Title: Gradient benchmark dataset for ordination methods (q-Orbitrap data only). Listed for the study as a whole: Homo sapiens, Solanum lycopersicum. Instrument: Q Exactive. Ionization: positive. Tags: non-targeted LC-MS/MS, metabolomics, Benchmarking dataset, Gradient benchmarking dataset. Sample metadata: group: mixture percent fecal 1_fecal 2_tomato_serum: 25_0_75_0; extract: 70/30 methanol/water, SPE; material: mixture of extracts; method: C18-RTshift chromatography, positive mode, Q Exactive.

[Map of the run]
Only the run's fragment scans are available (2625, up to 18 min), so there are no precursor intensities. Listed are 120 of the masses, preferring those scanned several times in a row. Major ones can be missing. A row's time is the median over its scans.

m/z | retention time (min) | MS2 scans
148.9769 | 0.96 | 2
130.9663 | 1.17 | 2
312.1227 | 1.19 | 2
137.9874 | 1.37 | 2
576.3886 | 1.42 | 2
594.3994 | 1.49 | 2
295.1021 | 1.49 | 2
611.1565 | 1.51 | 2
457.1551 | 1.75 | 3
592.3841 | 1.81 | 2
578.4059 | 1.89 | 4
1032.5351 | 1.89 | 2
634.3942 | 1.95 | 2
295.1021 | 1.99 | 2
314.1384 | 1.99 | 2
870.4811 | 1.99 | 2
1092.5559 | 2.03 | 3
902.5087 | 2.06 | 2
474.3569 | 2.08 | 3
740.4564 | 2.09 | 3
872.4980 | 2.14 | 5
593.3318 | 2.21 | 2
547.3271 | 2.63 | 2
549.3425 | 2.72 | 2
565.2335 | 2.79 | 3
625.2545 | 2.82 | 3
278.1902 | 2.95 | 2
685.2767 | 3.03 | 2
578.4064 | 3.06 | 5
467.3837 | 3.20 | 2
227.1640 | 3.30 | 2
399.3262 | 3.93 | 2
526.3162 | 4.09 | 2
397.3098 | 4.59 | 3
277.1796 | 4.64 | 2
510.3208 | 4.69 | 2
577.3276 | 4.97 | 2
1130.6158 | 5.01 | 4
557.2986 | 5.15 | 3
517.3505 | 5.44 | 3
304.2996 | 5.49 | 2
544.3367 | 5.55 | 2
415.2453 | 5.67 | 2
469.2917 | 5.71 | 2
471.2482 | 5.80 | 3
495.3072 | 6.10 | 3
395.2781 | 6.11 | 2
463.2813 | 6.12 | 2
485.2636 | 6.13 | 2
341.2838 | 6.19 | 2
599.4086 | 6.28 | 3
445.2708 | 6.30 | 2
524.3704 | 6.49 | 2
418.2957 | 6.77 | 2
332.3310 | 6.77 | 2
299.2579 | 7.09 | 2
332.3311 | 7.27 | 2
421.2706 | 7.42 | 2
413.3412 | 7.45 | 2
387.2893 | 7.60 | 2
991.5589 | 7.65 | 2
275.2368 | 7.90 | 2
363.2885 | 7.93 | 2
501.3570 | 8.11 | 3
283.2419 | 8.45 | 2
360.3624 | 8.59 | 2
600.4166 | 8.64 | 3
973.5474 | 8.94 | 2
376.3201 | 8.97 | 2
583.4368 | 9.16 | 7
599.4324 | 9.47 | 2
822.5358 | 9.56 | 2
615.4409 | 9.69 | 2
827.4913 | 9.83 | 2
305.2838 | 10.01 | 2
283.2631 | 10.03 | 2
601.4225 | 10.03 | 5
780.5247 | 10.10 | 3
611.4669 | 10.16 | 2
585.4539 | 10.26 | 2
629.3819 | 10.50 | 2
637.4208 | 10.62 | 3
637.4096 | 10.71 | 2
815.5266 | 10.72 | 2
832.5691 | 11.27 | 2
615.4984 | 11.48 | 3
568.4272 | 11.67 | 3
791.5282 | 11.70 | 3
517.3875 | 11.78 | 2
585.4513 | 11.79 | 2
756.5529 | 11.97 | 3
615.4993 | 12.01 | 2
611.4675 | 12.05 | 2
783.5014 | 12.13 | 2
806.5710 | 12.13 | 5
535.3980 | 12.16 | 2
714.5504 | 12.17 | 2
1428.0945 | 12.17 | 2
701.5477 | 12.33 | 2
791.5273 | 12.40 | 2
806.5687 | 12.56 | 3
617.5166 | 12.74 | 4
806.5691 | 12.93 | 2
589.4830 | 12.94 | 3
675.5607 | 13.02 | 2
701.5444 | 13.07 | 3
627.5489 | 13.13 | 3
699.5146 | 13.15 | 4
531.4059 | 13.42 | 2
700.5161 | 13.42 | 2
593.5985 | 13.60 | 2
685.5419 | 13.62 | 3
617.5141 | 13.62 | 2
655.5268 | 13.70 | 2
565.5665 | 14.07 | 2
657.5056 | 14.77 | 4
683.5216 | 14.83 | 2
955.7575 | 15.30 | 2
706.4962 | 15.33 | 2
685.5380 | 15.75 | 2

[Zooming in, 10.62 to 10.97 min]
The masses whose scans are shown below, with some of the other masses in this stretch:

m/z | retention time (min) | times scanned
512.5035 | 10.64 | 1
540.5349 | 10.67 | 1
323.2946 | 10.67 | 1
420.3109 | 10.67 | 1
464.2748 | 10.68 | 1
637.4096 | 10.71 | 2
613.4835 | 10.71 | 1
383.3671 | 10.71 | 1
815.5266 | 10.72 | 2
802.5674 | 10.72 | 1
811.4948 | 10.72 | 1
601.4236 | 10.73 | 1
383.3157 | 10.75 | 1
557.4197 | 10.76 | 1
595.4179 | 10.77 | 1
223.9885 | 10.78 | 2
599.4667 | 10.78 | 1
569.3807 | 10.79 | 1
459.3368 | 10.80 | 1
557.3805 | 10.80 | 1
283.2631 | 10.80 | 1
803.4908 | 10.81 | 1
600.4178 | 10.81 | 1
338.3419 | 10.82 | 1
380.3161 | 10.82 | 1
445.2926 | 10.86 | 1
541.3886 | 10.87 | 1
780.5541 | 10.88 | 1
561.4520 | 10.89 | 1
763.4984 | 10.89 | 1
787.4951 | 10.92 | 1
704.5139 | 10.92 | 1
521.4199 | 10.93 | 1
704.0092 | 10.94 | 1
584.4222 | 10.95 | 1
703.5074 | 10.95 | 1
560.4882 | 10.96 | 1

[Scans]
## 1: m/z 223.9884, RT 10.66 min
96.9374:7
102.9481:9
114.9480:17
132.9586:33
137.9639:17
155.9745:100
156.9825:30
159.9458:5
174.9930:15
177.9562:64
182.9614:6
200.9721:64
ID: Likely inorganic or metal-containing ion.

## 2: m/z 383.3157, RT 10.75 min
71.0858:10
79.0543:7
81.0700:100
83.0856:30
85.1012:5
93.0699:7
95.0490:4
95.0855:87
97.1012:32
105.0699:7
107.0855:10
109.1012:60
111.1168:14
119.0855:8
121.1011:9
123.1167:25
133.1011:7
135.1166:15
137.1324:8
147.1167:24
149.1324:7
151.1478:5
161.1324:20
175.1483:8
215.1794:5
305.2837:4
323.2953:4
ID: Ion formula C23H43O4+; adduct and structure open.
Assigned peaks: m/z 71.0858 C5H11+ | m/z 79.0543 C6H7+ | m/z 81.0700 C6H9+ | m/z 83.0856 C6H11+ | m/z 85.1012 C6H13+ | m/z 93.0699 C7H9+ | m/z 95.0490 C6H7O+ | m/z 95.0855 C7H11+ | m/z 97.1012 C7H13+ | m/z 105.0699 C8H9+ | m/z 107.0855 C8H11+ | m/z 109.1012 C8H13+ | m/z 111.1168 C8H15+ | m/z 119.0855 C9H11+ | m/z 137.1324 C10H17+ | m/z 149.1324 C11H17+ | m/z 151.1478 C11H19+ | m/z 161.1324 C12H17+ | m/z 175.1483 C13H19+ | m/z 305.2837 C21H37O+ (C2H6O3 lost)

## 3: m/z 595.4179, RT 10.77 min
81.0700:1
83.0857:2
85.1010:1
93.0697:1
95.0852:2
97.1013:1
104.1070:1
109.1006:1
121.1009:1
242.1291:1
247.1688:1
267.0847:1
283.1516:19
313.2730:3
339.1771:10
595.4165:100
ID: Likely formula C32H60O8 ([M+Na]+, ion C32H60NaO8+).
Assigned peaks: m/z 81.0700 C6H9+ | m/z 83.0857 C6H11+ | m/z 85.1010 C6H13+ | m/z 93.0697 C7H9+ | m/z 95.0852 C7H11+ | m/z 97.1013 C7H13+ | m/z 109.1006 C8H13+ | m/z 247.1688 C16H23O2+ | m/z 283.1516 C13H24NaO5+ | m/z 313.2730 C19H37O3+ | m/z 339.1771 C16H28NaO6+ | m/z 595.4165 C32H60NaO8+ (precursor)

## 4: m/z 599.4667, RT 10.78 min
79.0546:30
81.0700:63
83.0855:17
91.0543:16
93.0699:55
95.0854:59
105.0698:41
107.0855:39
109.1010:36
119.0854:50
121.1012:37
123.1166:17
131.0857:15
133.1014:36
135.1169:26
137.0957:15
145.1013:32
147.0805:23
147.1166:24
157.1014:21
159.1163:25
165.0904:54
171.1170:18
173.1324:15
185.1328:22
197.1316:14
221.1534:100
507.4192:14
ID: Formula C38H62O5 ([M+H]+), rings plus double bonds: 8. No structure assigned.
Assigned peaks: m/z 79.0546 C6H7+ | m/z 81.0700 C6H9+ | m/z 83.0855 C6H11+ | m/z 91.0543 C7H7+ | m/z 93.0699 C7H9+ | m/z 95.0854 C7H11+ | m/z 105.0698 C8H9+ | m/z 107.0855 C8H11+ | m/z 109.1010 C8H13+ | m/z 119.0854 C9H11+ | m/z 131.0857 C10H11+ | m/z 137.0957 C9H13O+ | m/z 145.1013 C11H13+ | m/z 147.0805 C10H11O+ | m/z 157.1014 C12H13+ | m/z 159.1163 C12H15+ | m/z 165.0904 C10H13O2+ | m/z 171.1170 C13H15+ | m/z 173.1324 C13H17+ | m/z 185.1328 C14H17+ | m/z 197.1316 C15H17+ | m/z 221.1534 C14H21O2+ | m/z 507.4192 C35H55O2+ (C3H8O3 lost)

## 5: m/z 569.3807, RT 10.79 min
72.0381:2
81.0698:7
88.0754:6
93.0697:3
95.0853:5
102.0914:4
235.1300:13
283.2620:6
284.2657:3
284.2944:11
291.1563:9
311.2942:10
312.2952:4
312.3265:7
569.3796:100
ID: By mass alone: 102.0914 C5H12NO+, 95.0853 C7H11+, 93.0697 C7H9+, 88.0754 C4H10NO+, 81.0698 C6H9+.

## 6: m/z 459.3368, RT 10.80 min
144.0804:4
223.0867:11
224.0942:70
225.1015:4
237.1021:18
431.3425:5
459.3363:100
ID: Level 4: C31H42N2O | [M+H]+.
Assigned peaks: m/z 144.0804 C10H10N+ | m/z 223.0867 C14H11N2O+ | m/z 224.0942 C14H12N2O+• | m/z 225.1015 C14H13N2O+ | m/z 237.1021 C15H13N2O+ | m/z 431.3425 C30H43N2+ (CO lost) | m/z 459.3363 C31H43N2O+ (precursor)

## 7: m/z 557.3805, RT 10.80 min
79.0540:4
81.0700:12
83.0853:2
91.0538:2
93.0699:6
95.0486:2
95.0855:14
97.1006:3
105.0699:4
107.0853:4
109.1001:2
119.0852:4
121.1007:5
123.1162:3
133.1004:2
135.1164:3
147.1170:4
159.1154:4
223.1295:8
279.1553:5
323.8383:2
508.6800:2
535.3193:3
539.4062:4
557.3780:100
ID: By mass alone: 119.0852 C9H11+, 107.0853 C8H11+, 105.0699 C8H9+, 97.1006 C7H13+, 95.0855 C7H11+, 95.0486 C6H7O+, 93.0699 C7H9+, 91.0538 C7H7+, 83.0853 C6H11+, 81.0700 C6H9+, 79.0540 C6H7+. Formula candidates: C32H54NaO6+ 0.12.

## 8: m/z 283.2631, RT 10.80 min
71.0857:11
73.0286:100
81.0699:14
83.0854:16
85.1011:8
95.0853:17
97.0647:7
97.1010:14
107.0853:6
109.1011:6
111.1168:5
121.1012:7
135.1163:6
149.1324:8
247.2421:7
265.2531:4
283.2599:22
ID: Ion formula C18H35O2+; adduct and structure open.
Assigned peaks: m/z 71.0857 C5H11+ | m/z 73.0286 C3H5O2+ | m/z 81.0699 C6H9+ | m/z 83.0854 C6H11+ | m/z 85.1011 C6H13+ | m/z 95.0853 C7H11+ | m/z 97.0647 C6H9O+ | m/z 97.1010 C7H13+ | m/z 107.0853 C8H11+ | m/z 109.1011 C8H13+ | m/z 111.1168 C8H15+ | m/z 149.1324 C11H17+ | m/z 247.2421 C18H31+ (2 H2O lost) | m/z 265.2531 C18H33O+ (H2O lost) | m/z 283.2599 C18H35O2+ (precursor)

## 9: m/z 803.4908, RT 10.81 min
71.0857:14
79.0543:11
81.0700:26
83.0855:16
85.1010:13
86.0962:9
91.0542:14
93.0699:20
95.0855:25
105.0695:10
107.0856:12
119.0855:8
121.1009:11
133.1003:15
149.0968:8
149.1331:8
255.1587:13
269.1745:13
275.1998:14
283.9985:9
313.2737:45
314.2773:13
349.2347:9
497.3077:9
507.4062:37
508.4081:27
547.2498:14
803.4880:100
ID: By mass alone: 119.0855 C9H11+, 107.0856 C8H11+, 105.0695 C8H9+, 95.0855 C7H11+, 93.0699 C7H9+, 91.0542 C7H7+, 86.0962 C5H12N+, 85.1010 C6H13+, 83.0855 C6H11+, 81.0700 C6H9+, 79.0543 C6H7+, 71.0857 C5H11+.

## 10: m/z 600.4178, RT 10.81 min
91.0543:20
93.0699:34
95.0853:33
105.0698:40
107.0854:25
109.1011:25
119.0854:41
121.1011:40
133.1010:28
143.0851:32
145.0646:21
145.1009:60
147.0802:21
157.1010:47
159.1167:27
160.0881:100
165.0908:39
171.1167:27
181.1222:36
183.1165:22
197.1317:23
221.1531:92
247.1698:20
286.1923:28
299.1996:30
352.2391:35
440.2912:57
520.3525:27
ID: By mass alone: 171.1167 C13H15+, 159.1167 C12H15+, 157.1010 C12H13+, 145.1009 C11H13+, 143.0851 C11H11+, 119.0854 C9H11+, 109.1011 C8H13+, 107.0854 C8H11+, 105.0698 C8H9+, 95.0853 C7H11+, 93.0699 C7H9+, 91.0543 C7H7+. Formula candidates: C36H59NO4P+ 0.19.

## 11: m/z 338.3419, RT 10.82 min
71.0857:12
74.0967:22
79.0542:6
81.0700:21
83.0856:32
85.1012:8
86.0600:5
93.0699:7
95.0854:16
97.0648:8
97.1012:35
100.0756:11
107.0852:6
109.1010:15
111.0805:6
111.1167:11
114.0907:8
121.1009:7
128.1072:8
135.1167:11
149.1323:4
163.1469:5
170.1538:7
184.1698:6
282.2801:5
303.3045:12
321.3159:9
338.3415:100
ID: Likely formula C22H43NO ([M+H]+, ion C22H44NO+).
Assigned peaks: m/z 71.0857 C5H11+ | m/z 74.0967 C4H12N+ | m/z 79.0542 C6H7+ | m/z 81.0700 C6H9+ | m/z 83.0856 C6H11+ | m/z 85.1012 C6H13+ | m/z 86.0600 C4H8NO+ | m/z 93.0699 C7H9+ | m/z 95.0854 C7H11+ | m/z 97.0648 C6H9O+ | m/z 97.1012 C7H13+ | m/z 100.0756 C5H10NO+ | m/z 107.0852 C8H11+ | m/z 109.1010 C8H13+ | m/z 111.0805 C7H11O+ | m/z 111.1167 C8H15+ | m/z 114.0907 C6H12NO+ | m/z 128.1072 C7H14NO+ | m/z 149.1323 C11H17+ | m/z 170.1538 C10H20NO+ | m/z 184.1698 C11H22NO+ | m/z 303.3045 C22H39+ (H2O + NH3 lost) | m/z 321.3159 C22H41O+ (NH3 lost) | m/z 338.3415 C22H44NO+ (precursor)

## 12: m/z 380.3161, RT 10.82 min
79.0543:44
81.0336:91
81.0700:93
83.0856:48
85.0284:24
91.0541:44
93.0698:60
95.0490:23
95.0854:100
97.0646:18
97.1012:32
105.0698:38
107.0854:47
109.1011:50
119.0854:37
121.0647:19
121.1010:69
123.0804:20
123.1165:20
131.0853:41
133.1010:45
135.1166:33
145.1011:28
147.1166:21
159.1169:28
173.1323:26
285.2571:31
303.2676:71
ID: Ion formula C23H42NO3+; adduct and structure open.
Assigned peaks: m/z 79.0543 C6H7+ | m/z 81.0336 C5H5O+ | m/z 81.0700 C6H9+ | m/z 83.0856 C6H11+ | m/z 85.0284 C4H5O2+ | m/z 91.0541 C7H7+ | m/z 93.0698 C7H9+ | m/z 95.0490 C6H7O+ | m/z 95.0854 C7H11+ | m/z 97.0646 C6H9O+ | m/z 97.1012 C7H13+ | m/z 105.0698 C8H9+ | m/z 107.0854 C8H11+ | m/z 109.1011 C8H13+ | m/z 119.0854 C9H11+ | m/z 121.0647 C8H9O+ | m/z 123.0804 C8H11O+ | m/z 131.0853 C10H11+ | m/z 145.1011 C11H13+ | m/z 159.1169 C12H15+ | m/z 173.1323 C13H17+ | m/z 285.2571 C21H33+ | m/z 303.2676 C21H35O+ (C2H7NO2 lost)

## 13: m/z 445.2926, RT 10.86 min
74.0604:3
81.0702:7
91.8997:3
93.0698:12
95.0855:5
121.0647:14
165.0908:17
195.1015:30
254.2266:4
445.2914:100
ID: By mass alone: 121.0647 C8H9O+, 95.0855 C7H11+, 93.0698 C7H9+, 81.0702 C6H9+, 74.0604 C3H8NO+. Formula candidates: C25H42NaO5+ 0.40.

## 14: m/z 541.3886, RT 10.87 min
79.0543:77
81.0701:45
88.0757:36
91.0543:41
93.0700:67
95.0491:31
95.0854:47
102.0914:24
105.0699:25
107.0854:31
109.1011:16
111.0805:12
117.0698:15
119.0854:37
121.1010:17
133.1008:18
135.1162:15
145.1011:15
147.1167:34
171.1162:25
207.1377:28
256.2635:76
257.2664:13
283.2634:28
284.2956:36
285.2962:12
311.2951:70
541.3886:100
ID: By mass alone: 171.1162 C13H15+, 145.1011 C11H13+, 119.0854 C9H11+, 117.0698 C9H9+, 111.0805 C7H11O+, 109.1011 C8H13+, 107.0854 C8H11+, 105.0699 C8H9+, 102.0914 C5H12NO+, 95.0854 C7H11+, 95.0491 C6H7O+, 93.0700 C7H9+, 91.0543 C7H7+, 88.0757 C4H10NO+, 81.0701 C6H9+, 79.0543 C6H7+.

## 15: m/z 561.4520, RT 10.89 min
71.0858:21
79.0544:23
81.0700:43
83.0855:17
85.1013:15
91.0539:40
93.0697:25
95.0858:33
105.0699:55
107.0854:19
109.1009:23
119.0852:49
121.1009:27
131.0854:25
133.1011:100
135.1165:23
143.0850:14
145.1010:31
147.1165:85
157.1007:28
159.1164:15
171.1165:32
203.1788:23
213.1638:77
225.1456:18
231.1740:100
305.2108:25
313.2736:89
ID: Likely formula C35H60O5 ([M+H]+, ion C35H61O5+).
Assigned peaks: m/z 71.0858 C5H11+ | m/z 79.0544 C6H7+ | m/z 81.0700 C6H9+ | m/z 83.0855 C6H11+ | m/z 85.1013 C6H13+ | m/z 91.0539 C7H7+ | m/z 93.0697 C7H9+ | m/z 95.0858 C7H11+ | m/z 105.0699 C8H9+ | m/z 107.0854 C8H11+ | m/z 109.1009 C8H13+ | m/z 119.0852 C9H11+ | m/z 131.0854 C10H11+ | m/z 143.0850 C11H11+ | m/z 145.1010 C11H13+ | m/z 157.1007 C12H13+ | m/z 159.1164 C12H15+ | m/z 171.1165 C13H15+ | m/z 203.1788 C15H23+ | m/z 213.1638 C16H21+ | m/z 231.1740 C16H23O+ | m/z 305.2108 C19H29O3+ | m/z 313.2736 C19H37O3+

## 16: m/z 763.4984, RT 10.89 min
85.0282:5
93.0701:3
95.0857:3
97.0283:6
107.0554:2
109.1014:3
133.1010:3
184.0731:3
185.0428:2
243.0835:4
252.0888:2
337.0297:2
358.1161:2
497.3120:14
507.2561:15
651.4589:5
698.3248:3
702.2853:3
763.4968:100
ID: Tentative composition C43H71O11+.

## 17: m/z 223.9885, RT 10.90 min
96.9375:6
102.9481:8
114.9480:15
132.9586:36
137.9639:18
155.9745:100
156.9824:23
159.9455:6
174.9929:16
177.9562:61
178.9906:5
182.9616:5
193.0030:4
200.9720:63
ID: Likely inorganic or metal-containing ion.

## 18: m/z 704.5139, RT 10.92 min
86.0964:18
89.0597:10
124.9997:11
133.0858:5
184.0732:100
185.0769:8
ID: By mass alone: 89.0597 C4H9O2+, 86.0964 C5H12N+.

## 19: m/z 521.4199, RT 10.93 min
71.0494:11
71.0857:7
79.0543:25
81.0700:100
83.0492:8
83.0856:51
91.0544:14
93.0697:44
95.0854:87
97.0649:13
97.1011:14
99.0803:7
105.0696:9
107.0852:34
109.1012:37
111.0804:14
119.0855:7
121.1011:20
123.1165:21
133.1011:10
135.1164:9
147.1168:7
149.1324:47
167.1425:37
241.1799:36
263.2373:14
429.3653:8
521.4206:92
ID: Tentative composition C32H57O5+.
Assigned peaks: m/z 71.0494 C4H7O+ | m/z 71.0857 C5H11+ | m/z 79.0543 C6H7+ | m/z 81.0700 C6H9+ | m/z 83.0492 C5H7O+ | m/z 83.0856 C6H11+ | m/z 91.0544 C7H7+ | m/z 93.0697 C7H9+ | m/z 95.0854 C7H11+ | m/z 97.0649 C6H9O+ | m/z 97.1011 C7H13+ | m/z 99.0803 C6H11O+ | m/z 105.0696 C8H9+ | m/z 107.0852 C8H11+ | m/z 109.1012 C8H13+ | m/z 111.0804 C7H11O+ | m/z 119.0855 C9H11+ | m/z 149.1324 C11H17+ | m/z 167.1425 C11H19O+ | m/z 241.1799 C14H25O3+ | m/z 263.2373 C18H31O+ | m/z 521.4206 C32H57O5+ (precursor)

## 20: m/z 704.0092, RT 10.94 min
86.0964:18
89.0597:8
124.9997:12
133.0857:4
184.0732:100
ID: By mass alone: 89.0597 C4H9O2+, 86.0964 C5H12N+.

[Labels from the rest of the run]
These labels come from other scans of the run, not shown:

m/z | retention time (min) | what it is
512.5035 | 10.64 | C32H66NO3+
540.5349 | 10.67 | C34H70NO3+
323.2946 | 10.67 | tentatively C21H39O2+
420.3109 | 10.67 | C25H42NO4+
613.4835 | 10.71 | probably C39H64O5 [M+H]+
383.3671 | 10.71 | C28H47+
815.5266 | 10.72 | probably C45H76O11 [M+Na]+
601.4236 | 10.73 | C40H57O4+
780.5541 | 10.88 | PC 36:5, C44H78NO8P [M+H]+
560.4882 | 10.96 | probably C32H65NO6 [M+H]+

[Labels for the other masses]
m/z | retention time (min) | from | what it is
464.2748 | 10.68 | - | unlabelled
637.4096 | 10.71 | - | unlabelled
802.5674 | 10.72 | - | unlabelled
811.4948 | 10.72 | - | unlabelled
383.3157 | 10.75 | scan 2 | C23H43O4+
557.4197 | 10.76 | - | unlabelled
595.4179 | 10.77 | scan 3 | probably C32H60O8 [M+Na]+
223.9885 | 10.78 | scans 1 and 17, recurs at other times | probably an inorganic or metal-containing ion (perhaps background, or a peak's tail)
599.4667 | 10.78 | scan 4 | probably C38H62O5 [M+H]+
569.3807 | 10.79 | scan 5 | unlabelled
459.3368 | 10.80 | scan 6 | probably C31H42N2O [M+H]+
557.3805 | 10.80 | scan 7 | unlabelled
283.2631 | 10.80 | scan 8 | C18H35O2+
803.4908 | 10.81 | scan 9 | unlabelled
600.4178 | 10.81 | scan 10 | unlabelled
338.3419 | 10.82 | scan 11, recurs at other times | probably C22H43NO [M+H]+ (perhaps background, or a peak's tail)
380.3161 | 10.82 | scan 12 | C23H42NO3+
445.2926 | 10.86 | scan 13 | unlabelled
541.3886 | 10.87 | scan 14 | unlabelled
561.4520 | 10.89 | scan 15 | probably C35H60O5 [M+H]+
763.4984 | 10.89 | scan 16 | tentatively C43H71O11+
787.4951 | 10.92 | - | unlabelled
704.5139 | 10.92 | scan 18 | unlabelled
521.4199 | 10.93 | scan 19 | tentatively C32H57O5+
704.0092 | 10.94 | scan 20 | unlabelled
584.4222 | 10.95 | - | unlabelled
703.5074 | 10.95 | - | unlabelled